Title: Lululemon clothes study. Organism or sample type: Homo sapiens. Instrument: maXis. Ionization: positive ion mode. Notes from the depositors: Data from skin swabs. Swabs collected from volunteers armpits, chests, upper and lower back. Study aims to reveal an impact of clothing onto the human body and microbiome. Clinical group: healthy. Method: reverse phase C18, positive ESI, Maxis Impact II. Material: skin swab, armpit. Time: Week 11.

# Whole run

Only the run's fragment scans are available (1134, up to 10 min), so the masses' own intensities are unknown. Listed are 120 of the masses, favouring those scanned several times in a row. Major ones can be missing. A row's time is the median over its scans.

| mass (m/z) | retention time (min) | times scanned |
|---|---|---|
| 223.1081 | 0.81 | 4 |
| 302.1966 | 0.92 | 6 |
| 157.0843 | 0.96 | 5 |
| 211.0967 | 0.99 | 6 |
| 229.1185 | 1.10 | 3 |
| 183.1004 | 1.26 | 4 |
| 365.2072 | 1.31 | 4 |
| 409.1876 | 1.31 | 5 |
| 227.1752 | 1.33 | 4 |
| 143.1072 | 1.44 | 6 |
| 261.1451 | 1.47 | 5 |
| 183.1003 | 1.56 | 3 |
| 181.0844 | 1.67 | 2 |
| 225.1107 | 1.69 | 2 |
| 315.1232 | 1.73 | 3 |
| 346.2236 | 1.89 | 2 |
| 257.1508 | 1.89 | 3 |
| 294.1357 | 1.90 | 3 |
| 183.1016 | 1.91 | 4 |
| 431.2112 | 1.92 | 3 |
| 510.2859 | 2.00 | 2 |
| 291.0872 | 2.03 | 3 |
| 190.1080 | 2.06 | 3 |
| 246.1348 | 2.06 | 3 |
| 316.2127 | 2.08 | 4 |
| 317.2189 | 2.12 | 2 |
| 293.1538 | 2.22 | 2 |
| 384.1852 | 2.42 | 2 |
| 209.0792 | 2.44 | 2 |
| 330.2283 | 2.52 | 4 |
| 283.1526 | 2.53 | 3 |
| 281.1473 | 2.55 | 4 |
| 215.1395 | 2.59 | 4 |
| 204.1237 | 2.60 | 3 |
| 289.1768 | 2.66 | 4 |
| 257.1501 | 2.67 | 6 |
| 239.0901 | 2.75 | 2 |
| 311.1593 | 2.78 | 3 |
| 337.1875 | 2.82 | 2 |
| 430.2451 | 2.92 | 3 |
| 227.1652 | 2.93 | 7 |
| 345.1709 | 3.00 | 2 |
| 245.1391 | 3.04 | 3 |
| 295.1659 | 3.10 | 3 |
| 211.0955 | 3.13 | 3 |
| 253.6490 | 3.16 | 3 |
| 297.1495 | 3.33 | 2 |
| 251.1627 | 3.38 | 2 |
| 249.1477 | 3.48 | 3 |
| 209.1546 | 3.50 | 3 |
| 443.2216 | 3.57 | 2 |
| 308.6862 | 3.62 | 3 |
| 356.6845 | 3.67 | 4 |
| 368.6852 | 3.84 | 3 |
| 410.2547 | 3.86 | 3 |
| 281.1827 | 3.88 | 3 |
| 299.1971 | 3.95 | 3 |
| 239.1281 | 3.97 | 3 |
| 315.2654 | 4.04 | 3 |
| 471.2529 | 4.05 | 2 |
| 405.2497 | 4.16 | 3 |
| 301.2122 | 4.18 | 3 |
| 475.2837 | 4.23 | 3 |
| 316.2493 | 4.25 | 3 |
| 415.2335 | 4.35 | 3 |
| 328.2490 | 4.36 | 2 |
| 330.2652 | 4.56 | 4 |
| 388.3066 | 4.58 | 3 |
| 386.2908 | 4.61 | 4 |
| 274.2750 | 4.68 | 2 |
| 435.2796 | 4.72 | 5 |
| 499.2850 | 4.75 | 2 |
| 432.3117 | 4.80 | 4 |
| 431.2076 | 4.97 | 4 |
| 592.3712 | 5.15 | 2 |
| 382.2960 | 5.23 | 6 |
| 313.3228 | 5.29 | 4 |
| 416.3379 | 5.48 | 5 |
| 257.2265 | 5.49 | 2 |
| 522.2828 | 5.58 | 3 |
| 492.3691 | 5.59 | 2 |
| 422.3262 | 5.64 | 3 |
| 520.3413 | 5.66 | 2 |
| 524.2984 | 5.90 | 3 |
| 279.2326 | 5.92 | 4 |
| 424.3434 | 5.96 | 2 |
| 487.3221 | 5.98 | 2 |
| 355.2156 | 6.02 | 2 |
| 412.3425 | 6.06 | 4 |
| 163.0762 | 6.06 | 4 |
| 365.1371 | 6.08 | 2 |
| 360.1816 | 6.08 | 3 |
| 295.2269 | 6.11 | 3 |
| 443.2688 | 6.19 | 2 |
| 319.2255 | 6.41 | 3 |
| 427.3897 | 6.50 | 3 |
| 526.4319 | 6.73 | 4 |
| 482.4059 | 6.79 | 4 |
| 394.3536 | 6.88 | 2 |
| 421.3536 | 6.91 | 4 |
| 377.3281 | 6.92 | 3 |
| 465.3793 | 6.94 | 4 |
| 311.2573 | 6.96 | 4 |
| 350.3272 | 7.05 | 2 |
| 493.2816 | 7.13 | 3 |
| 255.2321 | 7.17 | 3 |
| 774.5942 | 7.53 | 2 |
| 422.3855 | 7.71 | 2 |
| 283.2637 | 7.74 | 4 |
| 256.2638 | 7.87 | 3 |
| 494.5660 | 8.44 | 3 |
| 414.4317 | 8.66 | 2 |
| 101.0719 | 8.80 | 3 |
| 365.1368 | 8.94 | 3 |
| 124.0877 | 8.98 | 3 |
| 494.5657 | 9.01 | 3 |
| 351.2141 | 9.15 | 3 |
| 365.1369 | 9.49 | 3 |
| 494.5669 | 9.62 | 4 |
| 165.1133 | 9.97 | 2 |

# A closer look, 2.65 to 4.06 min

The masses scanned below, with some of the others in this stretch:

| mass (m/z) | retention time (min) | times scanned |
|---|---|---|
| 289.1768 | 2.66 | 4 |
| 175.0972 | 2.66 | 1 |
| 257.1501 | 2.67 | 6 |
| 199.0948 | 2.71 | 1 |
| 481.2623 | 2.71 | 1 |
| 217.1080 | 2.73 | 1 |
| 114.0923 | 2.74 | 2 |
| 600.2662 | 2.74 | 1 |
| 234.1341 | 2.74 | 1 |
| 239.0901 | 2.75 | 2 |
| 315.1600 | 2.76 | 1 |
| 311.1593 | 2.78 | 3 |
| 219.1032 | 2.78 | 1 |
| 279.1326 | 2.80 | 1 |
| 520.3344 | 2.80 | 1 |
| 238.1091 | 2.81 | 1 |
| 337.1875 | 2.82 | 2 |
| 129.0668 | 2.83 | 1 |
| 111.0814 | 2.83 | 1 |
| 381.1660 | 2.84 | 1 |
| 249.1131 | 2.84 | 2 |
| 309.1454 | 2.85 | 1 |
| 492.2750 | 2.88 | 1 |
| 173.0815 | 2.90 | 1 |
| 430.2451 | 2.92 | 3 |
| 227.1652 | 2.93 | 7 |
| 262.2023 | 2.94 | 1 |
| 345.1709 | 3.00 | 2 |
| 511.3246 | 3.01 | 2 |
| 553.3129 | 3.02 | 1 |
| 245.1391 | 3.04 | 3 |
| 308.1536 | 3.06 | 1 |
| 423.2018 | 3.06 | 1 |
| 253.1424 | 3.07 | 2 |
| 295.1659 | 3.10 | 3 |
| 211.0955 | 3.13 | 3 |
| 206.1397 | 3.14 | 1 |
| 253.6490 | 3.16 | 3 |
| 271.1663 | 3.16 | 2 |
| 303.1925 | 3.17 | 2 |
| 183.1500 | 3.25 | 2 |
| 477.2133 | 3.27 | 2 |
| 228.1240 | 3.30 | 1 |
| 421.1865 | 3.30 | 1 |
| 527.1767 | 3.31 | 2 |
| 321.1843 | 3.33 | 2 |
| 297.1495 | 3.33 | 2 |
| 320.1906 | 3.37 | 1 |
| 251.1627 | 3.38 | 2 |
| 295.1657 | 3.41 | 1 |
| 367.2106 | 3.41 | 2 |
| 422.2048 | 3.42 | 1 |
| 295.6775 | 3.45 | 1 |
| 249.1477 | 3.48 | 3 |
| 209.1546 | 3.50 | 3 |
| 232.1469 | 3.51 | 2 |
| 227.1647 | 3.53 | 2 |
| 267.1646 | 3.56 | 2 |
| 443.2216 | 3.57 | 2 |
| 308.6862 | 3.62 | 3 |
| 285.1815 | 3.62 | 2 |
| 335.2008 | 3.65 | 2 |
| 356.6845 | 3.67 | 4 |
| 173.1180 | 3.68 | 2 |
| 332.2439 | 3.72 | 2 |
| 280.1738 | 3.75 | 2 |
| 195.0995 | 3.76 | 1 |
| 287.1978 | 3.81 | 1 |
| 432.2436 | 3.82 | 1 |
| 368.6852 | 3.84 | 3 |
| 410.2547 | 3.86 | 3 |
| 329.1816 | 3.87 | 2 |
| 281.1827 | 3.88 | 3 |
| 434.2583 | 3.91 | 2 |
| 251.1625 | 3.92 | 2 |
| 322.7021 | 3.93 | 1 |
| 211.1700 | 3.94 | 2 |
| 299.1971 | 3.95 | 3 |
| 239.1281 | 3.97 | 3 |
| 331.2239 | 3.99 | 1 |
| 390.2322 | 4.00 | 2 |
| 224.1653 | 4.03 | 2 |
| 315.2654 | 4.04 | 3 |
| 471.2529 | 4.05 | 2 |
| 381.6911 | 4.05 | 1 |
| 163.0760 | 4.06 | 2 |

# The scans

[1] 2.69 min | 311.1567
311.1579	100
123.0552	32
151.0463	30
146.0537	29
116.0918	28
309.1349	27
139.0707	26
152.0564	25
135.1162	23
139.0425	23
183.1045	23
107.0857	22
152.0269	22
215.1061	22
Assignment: Tentative composition C13H24N2NaO5+. This ion alone may not settle the call. (p = 0.85).
Peak formulas, by exact mass: 311.1579 C13H24N2NaO5+ (precursor) | 152.0564 C4H10NO5+ | 151.0463 C5H8N2NaO2+ | 139.0707 C3H11N2O4+ | 123.0552 C6H7N2O+ | 107.0857 C8H11+

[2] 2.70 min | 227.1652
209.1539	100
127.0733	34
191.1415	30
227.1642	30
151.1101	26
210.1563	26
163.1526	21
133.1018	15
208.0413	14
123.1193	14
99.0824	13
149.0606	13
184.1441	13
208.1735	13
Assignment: Tentative composition C13H23O3+. (p = 0.63).
Peak formulas, by exact mass: 227.1642 C13H23O3+ (precursor) | 209.1539 C13H21O2+ (H2O lost) | 191.1415 C13H19O+ (2 H2O lost) | 151.1101 C10H15O+ (C3H8O2 lost) | 133.1018 C10H13+ | 99.0824 C6H11O+

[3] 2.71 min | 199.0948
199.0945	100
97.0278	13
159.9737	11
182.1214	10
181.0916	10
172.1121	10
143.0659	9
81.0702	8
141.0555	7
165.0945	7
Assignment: Ion formula C8H16NaO4+; adduct and structure open. This ion alone may not settle the call.

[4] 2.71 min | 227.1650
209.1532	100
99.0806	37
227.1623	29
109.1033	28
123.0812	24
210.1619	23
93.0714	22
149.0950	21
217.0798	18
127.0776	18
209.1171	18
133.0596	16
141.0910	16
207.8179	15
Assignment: Tentative composition C13H23O3+.

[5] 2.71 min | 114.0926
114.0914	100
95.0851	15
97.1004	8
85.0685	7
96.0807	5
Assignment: Ion formula C6H12NO+; adduct and structure open. This scan alone may not settle the call.

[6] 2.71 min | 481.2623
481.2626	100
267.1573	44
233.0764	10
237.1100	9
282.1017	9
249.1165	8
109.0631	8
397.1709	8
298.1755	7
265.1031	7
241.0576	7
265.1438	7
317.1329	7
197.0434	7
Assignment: Ion formula C20H42NaO11+; adduct and structure open. This ion alone may not settle the call.

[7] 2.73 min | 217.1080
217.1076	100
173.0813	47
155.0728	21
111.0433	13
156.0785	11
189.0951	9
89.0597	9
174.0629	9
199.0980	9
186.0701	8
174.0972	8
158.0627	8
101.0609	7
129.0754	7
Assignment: Ion formula C10H17O5+; adduct and structure open. This scan alone may not settle the call.

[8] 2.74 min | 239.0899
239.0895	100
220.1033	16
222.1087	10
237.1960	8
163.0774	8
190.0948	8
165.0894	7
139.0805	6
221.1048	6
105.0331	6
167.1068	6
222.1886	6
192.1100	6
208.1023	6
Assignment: Tentative composition C10H16NaO5+. This ion alone may not settle the call.

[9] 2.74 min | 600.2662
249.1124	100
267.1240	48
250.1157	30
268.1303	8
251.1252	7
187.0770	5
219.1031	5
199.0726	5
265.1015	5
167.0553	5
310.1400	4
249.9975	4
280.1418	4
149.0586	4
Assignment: Tentatively Lyoniresinol 9'-glucoside, COc1cc(C2c3c(cc(OC)c(O)c3OC)CC(CO)C2COC2OC(CO)C(O)C(O)C2O)cc(OC)c1O or a related isomer (C28H38O13, [M+NH4]+). (p = 0.54). Likely class: Lignan glycosides.
Peak formulas, by exact mass: 267.1240 C14H19O5+ | 265.1015 C21H13+ | 251.1252 C14H19O4+ | 249.1124 C14H17O4+ | 219.1031 C13H15O3+ | 187.0770 C12H11O2+ | 167.0553 C5H11O6+

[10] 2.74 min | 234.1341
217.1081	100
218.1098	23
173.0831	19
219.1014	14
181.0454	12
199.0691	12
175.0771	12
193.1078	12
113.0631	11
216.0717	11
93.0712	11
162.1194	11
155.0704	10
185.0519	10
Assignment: Tentative composition C10H20NO5+. (p = 0.82).
Peak formulas, by exact mass: 217.1081 C10H17O5+ (NH3 lost) | 193.1078 C8H17O5+ (C2H3N lost) | 155.0704 C8H11O3+ | 93.0712 C7H9+
Chance of each structure for C10H16O5 [M+NH4]+: Lactone G (AA-DEG), O=C1CCCCC(=O)OCCOCCO1 0.13 | other 0.87

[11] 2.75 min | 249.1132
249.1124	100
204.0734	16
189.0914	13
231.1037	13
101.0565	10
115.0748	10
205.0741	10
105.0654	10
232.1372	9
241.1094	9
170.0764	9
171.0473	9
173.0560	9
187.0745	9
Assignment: Ion formula C14H17O4+; adduct and structure open. This scan alone may not settle the call.

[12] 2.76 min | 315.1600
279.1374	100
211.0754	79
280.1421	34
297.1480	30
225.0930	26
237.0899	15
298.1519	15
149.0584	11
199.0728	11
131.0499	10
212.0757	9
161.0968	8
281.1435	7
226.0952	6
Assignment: Tentatively Oc1ccc2cc1Oc1ccc(cc1)CCC(O)CC(O)CC2 or a related isomer (C19H22O4, [M+H]+). (p = 0.51).
Peak formulas, by exact mass: 297.1480 C19H21O3+ (H2O lost) | 279.1374 C19H19O2+ (2 H2O lost) | 237.0899 C16H13O2+ | 225.0930 C15H13O2+ (C4H10O2 lost) | 211.0754 C14H11O2+ | 161.0968 C11H13O+ | 149.0584 C9H9O2+ | 131.0499 C9H7O+
Chance of each structure for C19H22O4 [M+H]+: Oc1ccc2cc1Oc1ccc(cc1)CCC(O)CC(O)CC2 0.32 | Oc1ccc2cc1Oc1ccc(cc1)CCCCC(O)C(O)C2 (in silico) 0.04 | Oc1ccc2cc1Oc1ccc(cc1)C(O)CCCC(O)CC2 0.04 | Oc1ccc2cc1Oc1ccc(cc1)C(O)CC(O)CCCC2 0.03 | other 0.57

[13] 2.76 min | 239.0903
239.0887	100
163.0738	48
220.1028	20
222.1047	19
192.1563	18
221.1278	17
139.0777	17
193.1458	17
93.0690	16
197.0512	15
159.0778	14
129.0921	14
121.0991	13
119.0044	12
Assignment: Tentative composition C10H16NaO5+. This ion alone may not settle the call.

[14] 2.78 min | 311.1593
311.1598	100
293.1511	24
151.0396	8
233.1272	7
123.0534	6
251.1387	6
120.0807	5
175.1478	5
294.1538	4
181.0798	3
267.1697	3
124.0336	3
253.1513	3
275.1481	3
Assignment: Ion C13H24N2NaO5+, likely [M+Na]+ of C13H24N2O5; structure open. This ion alone may not settle the call. (p = 0.90).
Peak formulas, by exact mass: 311.1598 C13H24N2NaO5+ (precursor) | 267.1697 C12H24N2NaO3+ (CO2 lost) | 253.1513 C11H22N2NaO3+ (C2H2O2 lost) | 151.0396 C8H7O3+ | 123.0534 C4H8N2NaO+ | 120.0807 C8H10N+

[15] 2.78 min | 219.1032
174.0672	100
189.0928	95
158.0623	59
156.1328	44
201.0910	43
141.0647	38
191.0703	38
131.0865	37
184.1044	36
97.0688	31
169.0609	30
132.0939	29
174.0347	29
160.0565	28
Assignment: Ion formula C13H15O3+; adduct and structure open. This scan alone may not settle the call.

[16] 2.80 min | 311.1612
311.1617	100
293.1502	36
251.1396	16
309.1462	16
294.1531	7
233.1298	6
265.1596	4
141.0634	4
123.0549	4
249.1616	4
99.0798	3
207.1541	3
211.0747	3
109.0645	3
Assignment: Ion C13H24N2NaO5+, likely [M+Na]+ of C13H24N2O5; structure open. This ion alone may not settle the call. (p = 0.77).
Peak formulas, by exact mass: 293.1502 C13H22N2NaO4+ (H2O lost) | 233.1298 C13H17N2O2+ | 141.0634 C4H10N2NaO2+ | 123.0549 C6H7N2O+ | 109.0645 C7H9O+ | 99.0798 C6H11O+

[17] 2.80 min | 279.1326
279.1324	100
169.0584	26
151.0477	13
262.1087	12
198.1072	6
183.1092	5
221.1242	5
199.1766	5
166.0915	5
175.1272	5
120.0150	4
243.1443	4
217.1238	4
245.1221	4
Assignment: Ion formula C12H20N2NaO4+; adduct and structure open. This ion alone may not settle the call.

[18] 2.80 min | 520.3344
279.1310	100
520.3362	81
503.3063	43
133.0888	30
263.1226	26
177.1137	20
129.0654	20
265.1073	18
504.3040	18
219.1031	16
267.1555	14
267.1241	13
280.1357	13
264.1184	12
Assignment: Tentative composition C22H50NO12+. This scan alone may not settle the call. (p = 0.71).
Peak formulas, by exact mass: 520.3362 C22H50NO12+ (precursor) | 504.3040 C21H46NO12+ (CH4 lost) | 503.3063 C22H47O12+ (NH3 lost) | 267.1241 C14H19O5+ | 265.1073 C14H17O5+ | 219.1031 C13H15O3+ | 177.1137 C8H17O4+

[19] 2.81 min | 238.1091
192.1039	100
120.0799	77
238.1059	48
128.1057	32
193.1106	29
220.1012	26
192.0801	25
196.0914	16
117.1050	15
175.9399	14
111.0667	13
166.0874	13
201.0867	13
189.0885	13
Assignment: Tentatively N-lactoyl-phenylalanine, CC(O)C(=O)NC(Cc1ccccc1)C(=O)O or a related isomer (C12H15NO4, [M+H]+). (p = 0.58).
Peak formulas, by exact mass: 238.1059 C12H16NO4+ (precursor) | 192.1039 C11H14NO2+ (CH2O2 lost) | 166.0874 C9H12NO2+ (C3H4O2 lost) | 120.0799 C8H10N+
Chance of each structure for C12H15NO4 [M+H]+: N-lactoyl-phenylalanine, CC(O)C(=O)NC(Cc1ccccc1)C(=O)O 0.20 | 2-[(2-methoxyacetyl)amino]-3-phenylpropanoic acid, COCC(=O)NC(Cc1ccccc1)C(=O)O 0.04 | other 0.76

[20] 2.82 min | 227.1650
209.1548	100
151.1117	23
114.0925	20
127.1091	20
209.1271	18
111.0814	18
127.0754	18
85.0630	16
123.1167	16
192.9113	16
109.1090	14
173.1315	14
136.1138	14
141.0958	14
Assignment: Tentative composition C13H23O3+. (p = 0.75).
Peak formulas, by exact mass: 209.1548 C13H21O2+ (H2O lost) | 173.1315 C13H17+ (3 H2O lost) | 151.1117 C10H15O+ (C3H8O2 lost) | 127.0754 C7H11O2+ | 123.1167 C9H15+ | 111.0814 C7H11O+ | 85.0630 C5H9O+

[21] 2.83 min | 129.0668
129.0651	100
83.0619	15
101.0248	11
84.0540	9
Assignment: Tentative composition C5H9N2O2+. May be an in-source fragment.

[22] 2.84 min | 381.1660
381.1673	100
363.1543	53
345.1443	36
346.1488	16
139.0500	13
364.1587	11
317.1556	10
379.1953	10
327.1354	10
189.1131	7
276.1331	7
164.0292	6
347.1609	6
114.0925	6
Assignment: Mass differences fit H2O to 363.1543, 2 H2O to 345.1443, 3 H2O to 327.1354. No formula scored well. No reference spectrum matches.

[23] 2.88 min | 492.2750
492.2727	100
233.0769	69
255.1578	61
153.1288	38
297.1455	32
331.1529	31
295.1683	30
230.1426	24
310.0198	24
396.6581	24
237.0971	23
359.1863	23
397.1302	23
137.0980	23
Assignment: Fragments with one fitting formula: 137.0980 C9H13O+. No formula scored well. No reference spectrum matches.

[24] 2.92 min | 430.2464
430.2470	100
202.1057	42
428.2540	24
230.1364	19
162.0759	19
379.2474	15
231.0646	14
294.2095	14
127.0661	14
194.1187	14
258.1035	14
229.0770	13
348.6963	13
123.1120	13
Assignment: Tentative composition C21H36NO8+. This scan alone may not settle the call.

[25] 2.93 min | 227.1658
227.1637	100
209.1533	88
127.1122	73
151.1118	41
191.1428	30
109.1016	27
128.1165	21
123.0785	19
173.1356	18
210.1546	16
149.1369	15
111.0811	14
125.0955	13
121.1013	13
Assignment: Ion C13H23O3+, likely [M+H]+ of C13H22O3; structure open. (p = 0.84).
Peak formulas, by exact mass: 227.1637 C13H23O3+ (precursor) | 209.1533 C13H21O2+ (H2O lost) | 191.1428 C13H19O+ (2 H2O lost) | 151.1118 C10H15O+ (C3H8O2 lost) | 127.1122 C8H15O+ | 125.0955 C8H13O+ | 121.1013 C9H13+ | 111.0811 C7H11O+ | 109.1016 C8H13+
Chance of each structure for C13H22O3 [M+H]+: 6,6-dimethyl-2,5,10-undecanetrione, CC(=O)CCCC(C)(C)C(=O)CCC(C)=O 0.18 | other 0.82

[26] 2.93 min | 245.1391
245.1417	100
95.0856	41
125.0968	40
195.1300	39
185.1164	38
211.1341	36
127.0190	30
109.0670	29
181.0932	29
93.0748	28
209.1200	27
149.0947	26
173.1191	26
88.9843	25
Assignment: Ion formula C12H21O5+; adduct and structure open. This scan alone may not settle the call.

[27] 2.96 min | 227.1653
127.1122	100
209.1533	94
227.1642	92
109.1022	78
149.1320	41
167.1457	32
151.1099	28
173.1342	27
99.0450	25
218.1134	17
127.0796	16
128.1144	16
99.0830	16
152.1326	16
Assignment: Tentative composition C13H23O3+. (p = 0.76).
Peak formulas, by exact mass: 227.1642 C13H23O3+ (precursor) | 209.1533 C13H21O2+ (H2O lost) | 173.1342 C13H17+ (3 H2O lost) | 149.1320 C11H17+ (C2H6O3 lost) | 127.1122 C8H15O+ | 109.1022 C8H13+ | 99.0450 C5H7O2+

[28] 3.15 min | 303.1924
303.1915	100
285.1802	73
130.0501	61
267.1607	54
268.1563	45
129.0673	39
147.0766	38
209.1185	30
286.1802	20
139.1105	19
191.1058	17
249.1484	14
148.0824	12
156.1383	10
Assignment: Ion C14H27N2O5+, likely [M+H]+ of C14H26N2O5; structure open. (p = 0.96).
Peak formulas, by exact mass: 303.1915 C14H27N2O5+ (precursor) | 285.1802 C14H25N2O4+ (H2O lost) | 268.1563 C14H22NO4+ (H2O + NH3 lost) | 209.1185 C12H17O3+ | 191.1058 C12H15O2+ | 156.1383 C9H18NO+ | 147.0766 C5H11N2O3+ | 139.1105 C9H15O+ | 130.0501 C5H8NO3+ | 129.0673 C5H9N2O2+

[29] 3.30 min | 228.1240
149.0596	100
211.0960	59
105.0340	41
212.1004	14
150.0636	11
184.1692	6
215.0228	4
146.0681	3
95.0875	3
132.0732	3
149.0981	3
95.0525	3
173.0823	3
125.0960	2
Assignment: Likely 2-(2-Hydroxyethoxy)ethyl benzoate, O=C(OCCOCCO)c1ccccc1 (C11H14O4, [M+NH4]+). (p = 0.78).
Peak formulas, by exact mass: 211.0960 C11H15O4+ (NH3 lost) | 149.0596 C9H9O2+ (*CCOC(=O)c1ccccc1) | 105.0340 C7H5O+ benzoyl
Chance of each structure for C11H14O4 [M+NH4]+: 2-(2-Hydroxyethoxy)ethyl benzoate, O=C(OCCOCCO)c1ccccc1 0.78 | other 0.22

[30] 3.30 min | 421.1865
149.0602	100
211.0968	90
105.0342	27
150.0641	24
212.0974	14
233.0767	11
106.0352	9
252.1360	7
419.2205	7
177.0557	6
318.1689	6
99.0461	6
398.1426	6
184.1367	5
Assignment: Appears at about the same time as scan 29, and the two masses fit one molecule, C11H14O4, as [M+NH4]+ there and [2M+H]+ here. That would make the ion C22H29O8+.
Peak formulas, by exact mass: 211.0968 C11H15O4+ | 177.0557 C10H9O3+ | 149.0602 C9H9O2+ | 105.0342 C7H5O+

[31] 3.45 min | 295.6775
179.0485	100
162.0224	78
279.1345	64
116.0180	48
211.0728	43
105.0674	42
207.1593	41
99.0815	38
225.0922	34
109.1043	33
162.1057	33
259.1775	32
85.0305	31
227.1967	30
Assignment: No formula scored well. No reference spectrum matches.

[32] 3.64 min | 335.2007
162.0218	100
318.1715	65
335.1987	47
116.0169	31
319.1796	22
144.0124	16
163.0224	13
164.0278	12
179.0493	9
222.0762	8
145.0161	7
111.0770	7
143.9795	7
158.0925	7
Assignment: Tentative composition C15H31N2O4S+. (p = 0.53).
Peak formulas, by exact mass: 335.1987 C15H31N2O4S+ (precursor) | 318.1715 C15H28NO4S+ (NH3 lost) | 162.0218 C5H8NO3S+ | 144.0124 C5H6NO2S+ | 116.0169 C4H6NOS+

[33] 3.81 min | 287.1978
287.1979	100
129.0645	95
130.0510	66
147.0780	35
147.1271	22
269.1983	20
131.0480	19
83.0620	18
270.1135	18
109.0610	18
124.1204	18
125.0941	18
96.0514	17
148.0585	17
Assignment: Ion C14H27N2O4+, likely [M+H]+ of C14H26N2O4; structure open. (p = 0.76). Likely class: Carboxylic acids and derivatives.
Peak formulas, by exact mass: 287.1979 C14H27N2O4+ (precursor) | 147.0780 C5H11N2O3+ | 131.0480 C9H7O+ | 130.0510 C5H8NO3+ | 129.0645 C5H9N2O2+ | 109.0610 C2H9N2O3+ | 83.0620 C4H7N2+

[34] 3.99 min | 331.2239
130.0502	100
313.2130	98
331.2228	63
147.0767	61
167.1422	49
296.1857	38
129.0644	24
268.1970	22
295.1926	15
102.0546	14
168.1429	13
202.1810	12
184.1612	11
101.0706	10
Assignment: Ion C16H31N2O5+, likely [M+H]+ of C16H30N2O5; structure open. (p = 0.93).
Peak formulas, by exact mass: 331.2228 C16H31N2O5+ (precursor) | 313.2130 C16H29N2O4+ (H2O lost) | 296.1857 C16H26NO4+ (H2O + NH3 lost) | 202.1810 C11H24NO2+ | 167.1422 C11H19O+ | 147.0767 C5H11N2O3+ | 130.0502 C5H8NO3+ | 129.0644 C5H9N2O2+ | 102.0546 C4H8NO2+ | 101.0706 C4H9N2O+

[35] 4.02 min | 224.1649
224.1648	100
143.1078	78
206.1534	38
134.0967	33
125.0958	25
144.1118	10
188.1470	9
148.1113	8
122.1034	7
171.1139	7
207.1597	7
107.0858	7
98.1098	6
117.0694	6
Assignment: Ion C13H22NO2+, likely [M+H]+ of C13H21NO2; structure open. (p = 0.93).
Peak formulas, by exact mass: 224.1648 C13H22NO2+ (precursor) | 206.1534 C13H20NO+ (H2O lost) | 148.1113 C10H14N+ (C3H8O2 lost) | 143.1078 C8H15O2+ (C5H7N lost) | 134.0967 C9H12N+ (C4H10O2 lost) | 125.0958 C8H13O+ (C5H9NO lost) | 117.0694 C9H9+ | 107.0858 C8H11+

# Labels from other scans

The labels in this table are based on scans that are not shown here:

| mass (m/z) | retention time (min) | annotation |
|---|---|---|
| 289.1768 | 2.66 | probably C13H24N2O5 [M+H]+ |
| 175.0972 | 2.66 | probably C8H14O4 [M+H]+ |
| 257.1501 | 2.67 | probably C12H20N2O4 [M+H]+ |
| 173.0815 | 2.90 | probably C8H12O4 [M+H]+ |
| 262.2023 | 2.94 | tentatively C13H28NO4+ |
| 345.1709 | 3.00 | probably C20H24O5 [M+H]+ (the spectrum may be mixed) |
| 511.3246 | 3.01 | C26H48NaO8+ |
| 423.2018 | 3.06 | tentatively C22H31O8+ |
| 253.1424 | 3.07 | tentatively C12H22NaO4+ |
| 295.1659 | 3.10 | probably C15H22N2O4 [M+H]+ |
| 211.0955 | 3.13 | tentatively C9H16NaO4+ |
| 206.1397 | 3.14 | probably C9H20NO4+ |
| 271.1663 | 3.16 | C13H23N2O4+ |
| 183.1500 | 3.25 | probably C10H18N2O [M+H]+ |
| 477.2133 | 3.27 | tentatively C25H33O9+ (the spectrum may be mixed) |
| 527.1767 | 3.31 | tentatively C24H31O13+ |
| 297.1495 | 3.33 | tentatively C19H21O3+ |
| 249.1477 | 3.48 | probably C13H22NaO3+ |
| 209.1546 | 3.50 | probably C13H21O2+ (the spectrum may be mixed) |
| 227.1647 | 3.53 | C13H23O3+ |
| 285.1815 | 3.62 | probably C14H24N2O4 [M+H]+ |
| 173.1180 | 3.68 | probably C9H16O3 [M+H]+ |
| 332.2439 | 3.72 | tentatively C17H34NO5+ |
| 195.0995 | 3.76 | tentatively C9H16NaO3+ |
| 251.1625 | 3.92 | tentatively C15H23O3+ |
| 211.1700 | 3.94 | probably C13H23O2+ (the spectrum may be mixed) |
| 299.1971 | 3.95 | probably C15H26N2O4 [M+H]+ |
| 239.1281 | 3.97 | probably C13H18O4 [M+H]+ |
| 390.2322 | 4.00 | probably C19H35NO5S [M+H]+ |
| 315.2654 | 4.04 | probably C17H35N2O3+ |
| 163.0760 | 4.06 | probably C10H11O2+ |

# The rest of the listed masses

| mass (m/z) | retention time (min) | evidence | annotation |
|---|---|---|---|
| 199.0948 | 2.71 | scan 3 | probably C8H16NaO4+ |
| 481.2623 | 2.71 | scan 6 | probably C20H42NaO11+ |
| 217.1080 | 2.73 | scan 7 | probably C10H17O5+ |
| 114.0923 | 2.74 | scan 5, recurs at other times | probably C6H12NO+ (perhaps background, or a peak's tail) |
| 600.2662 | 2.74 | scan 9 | tentatively Lyoniresinol 9'-glucoside or an isomer, C28H38O13 [M+NH4]+ |
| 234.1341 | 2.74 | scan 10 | tentatively C10H20NO5+ |
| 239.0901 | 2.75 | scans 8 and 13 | tentatively C10H16NaO5+ |
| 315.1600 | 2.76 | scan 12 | tentatively Oc1ccc2cc1Oc1ccc(cc1)CCC(O)CC(O)CC2 or an isomer, C19H22O4 [M+H]+ |
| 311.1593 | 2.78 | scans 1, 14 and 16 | probably C13H24N2O5 [M+Na]+ |
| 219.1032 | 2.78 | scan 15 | probably C13H15O3+ |
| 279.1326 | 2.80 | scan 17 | probably C12H20N2NaO4+ |
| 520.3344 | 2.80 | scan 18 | tentatively C22H50NO12+ |
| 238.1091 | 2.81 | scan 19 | tentatively N-lactoyl-phenylalanine or an isomer, C12H15NO4 [M+H]+ |
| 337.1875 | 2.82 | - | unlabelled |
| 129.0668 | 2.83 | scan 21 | tentatively C5H9N2O2+ |
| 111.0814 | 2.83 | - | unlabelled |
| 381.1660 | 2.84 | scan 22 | unlabelled |
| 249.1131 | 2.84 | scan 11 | probably C14H17O4+ |
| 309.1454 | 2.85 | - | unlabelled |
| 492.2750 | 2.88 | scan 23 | unlabelled |
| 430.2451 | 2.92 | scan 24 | tentatively C21H36NO8+ |
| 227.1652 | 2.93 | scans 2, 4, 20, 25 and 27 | probably C13H22O3 [M+H]+ |
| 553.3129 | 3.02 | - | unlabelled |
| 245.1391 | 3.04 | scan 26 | probably C12H21O5+ |
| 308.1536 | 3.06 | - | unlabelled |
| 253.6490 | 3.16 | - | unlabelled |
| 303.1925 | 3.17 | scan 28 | probably C14H26N2O5 [M+H]+ |
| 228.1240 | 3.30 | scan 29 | likely 2-(2-Hydroxyethoxy)ethyl benzoate, C11H14O4 [M+NH4]+, usually a lab contaminant |
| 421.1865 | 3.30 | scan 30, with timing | probably [2M+H]+ of the molecule that gives 228.1240 (likely 2-(2-Hydroxyethoxy)ethyl benzoate), usually a lab contaminant |
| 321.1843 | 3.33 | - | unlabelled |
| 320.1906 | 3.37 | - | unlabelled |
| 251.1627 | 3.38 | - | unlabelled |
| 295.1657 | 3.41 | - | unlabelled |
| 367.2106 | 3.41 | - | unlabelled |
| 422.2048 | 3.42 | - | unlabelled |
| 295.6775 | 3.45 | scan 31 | unlabelled |
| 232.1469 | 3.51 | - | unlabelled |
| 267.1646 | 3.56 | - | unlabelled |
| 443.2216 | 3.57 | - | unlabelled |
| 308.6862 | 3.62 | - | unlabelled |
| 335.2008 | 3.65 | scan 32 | tentatively C15H31N2O4S+ |
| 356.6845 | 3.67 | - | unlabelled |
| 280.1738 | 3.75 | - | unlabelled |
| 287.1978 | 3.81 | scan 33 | probably C14H26N2O4 [M+H]+ |
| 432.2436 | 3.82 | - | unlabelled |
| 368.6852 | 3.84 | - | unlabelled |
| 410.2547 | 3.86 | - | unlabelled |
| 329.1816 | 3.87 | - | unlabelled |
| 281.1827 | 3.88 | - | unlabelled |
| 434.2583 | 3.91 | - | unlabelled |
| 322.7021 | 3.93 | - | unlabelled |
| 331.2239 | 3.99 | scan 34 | probably C16H30N2O5 [M+H]+ |
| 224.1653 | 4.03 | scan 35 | probably C13H21NO2 [M+H]+ |
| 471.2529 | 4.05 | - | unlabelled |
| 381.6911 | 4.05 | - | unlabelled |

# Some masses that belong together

- At 3.30 min, 2 masses probably come from one molecule, likely 2-(2-Hydroxyethoxy)ethyl benzoate (C11H14O4), usually a lab contaminant: 228.1240 [M+NH4]+ and 421.1865 [2M+H]+.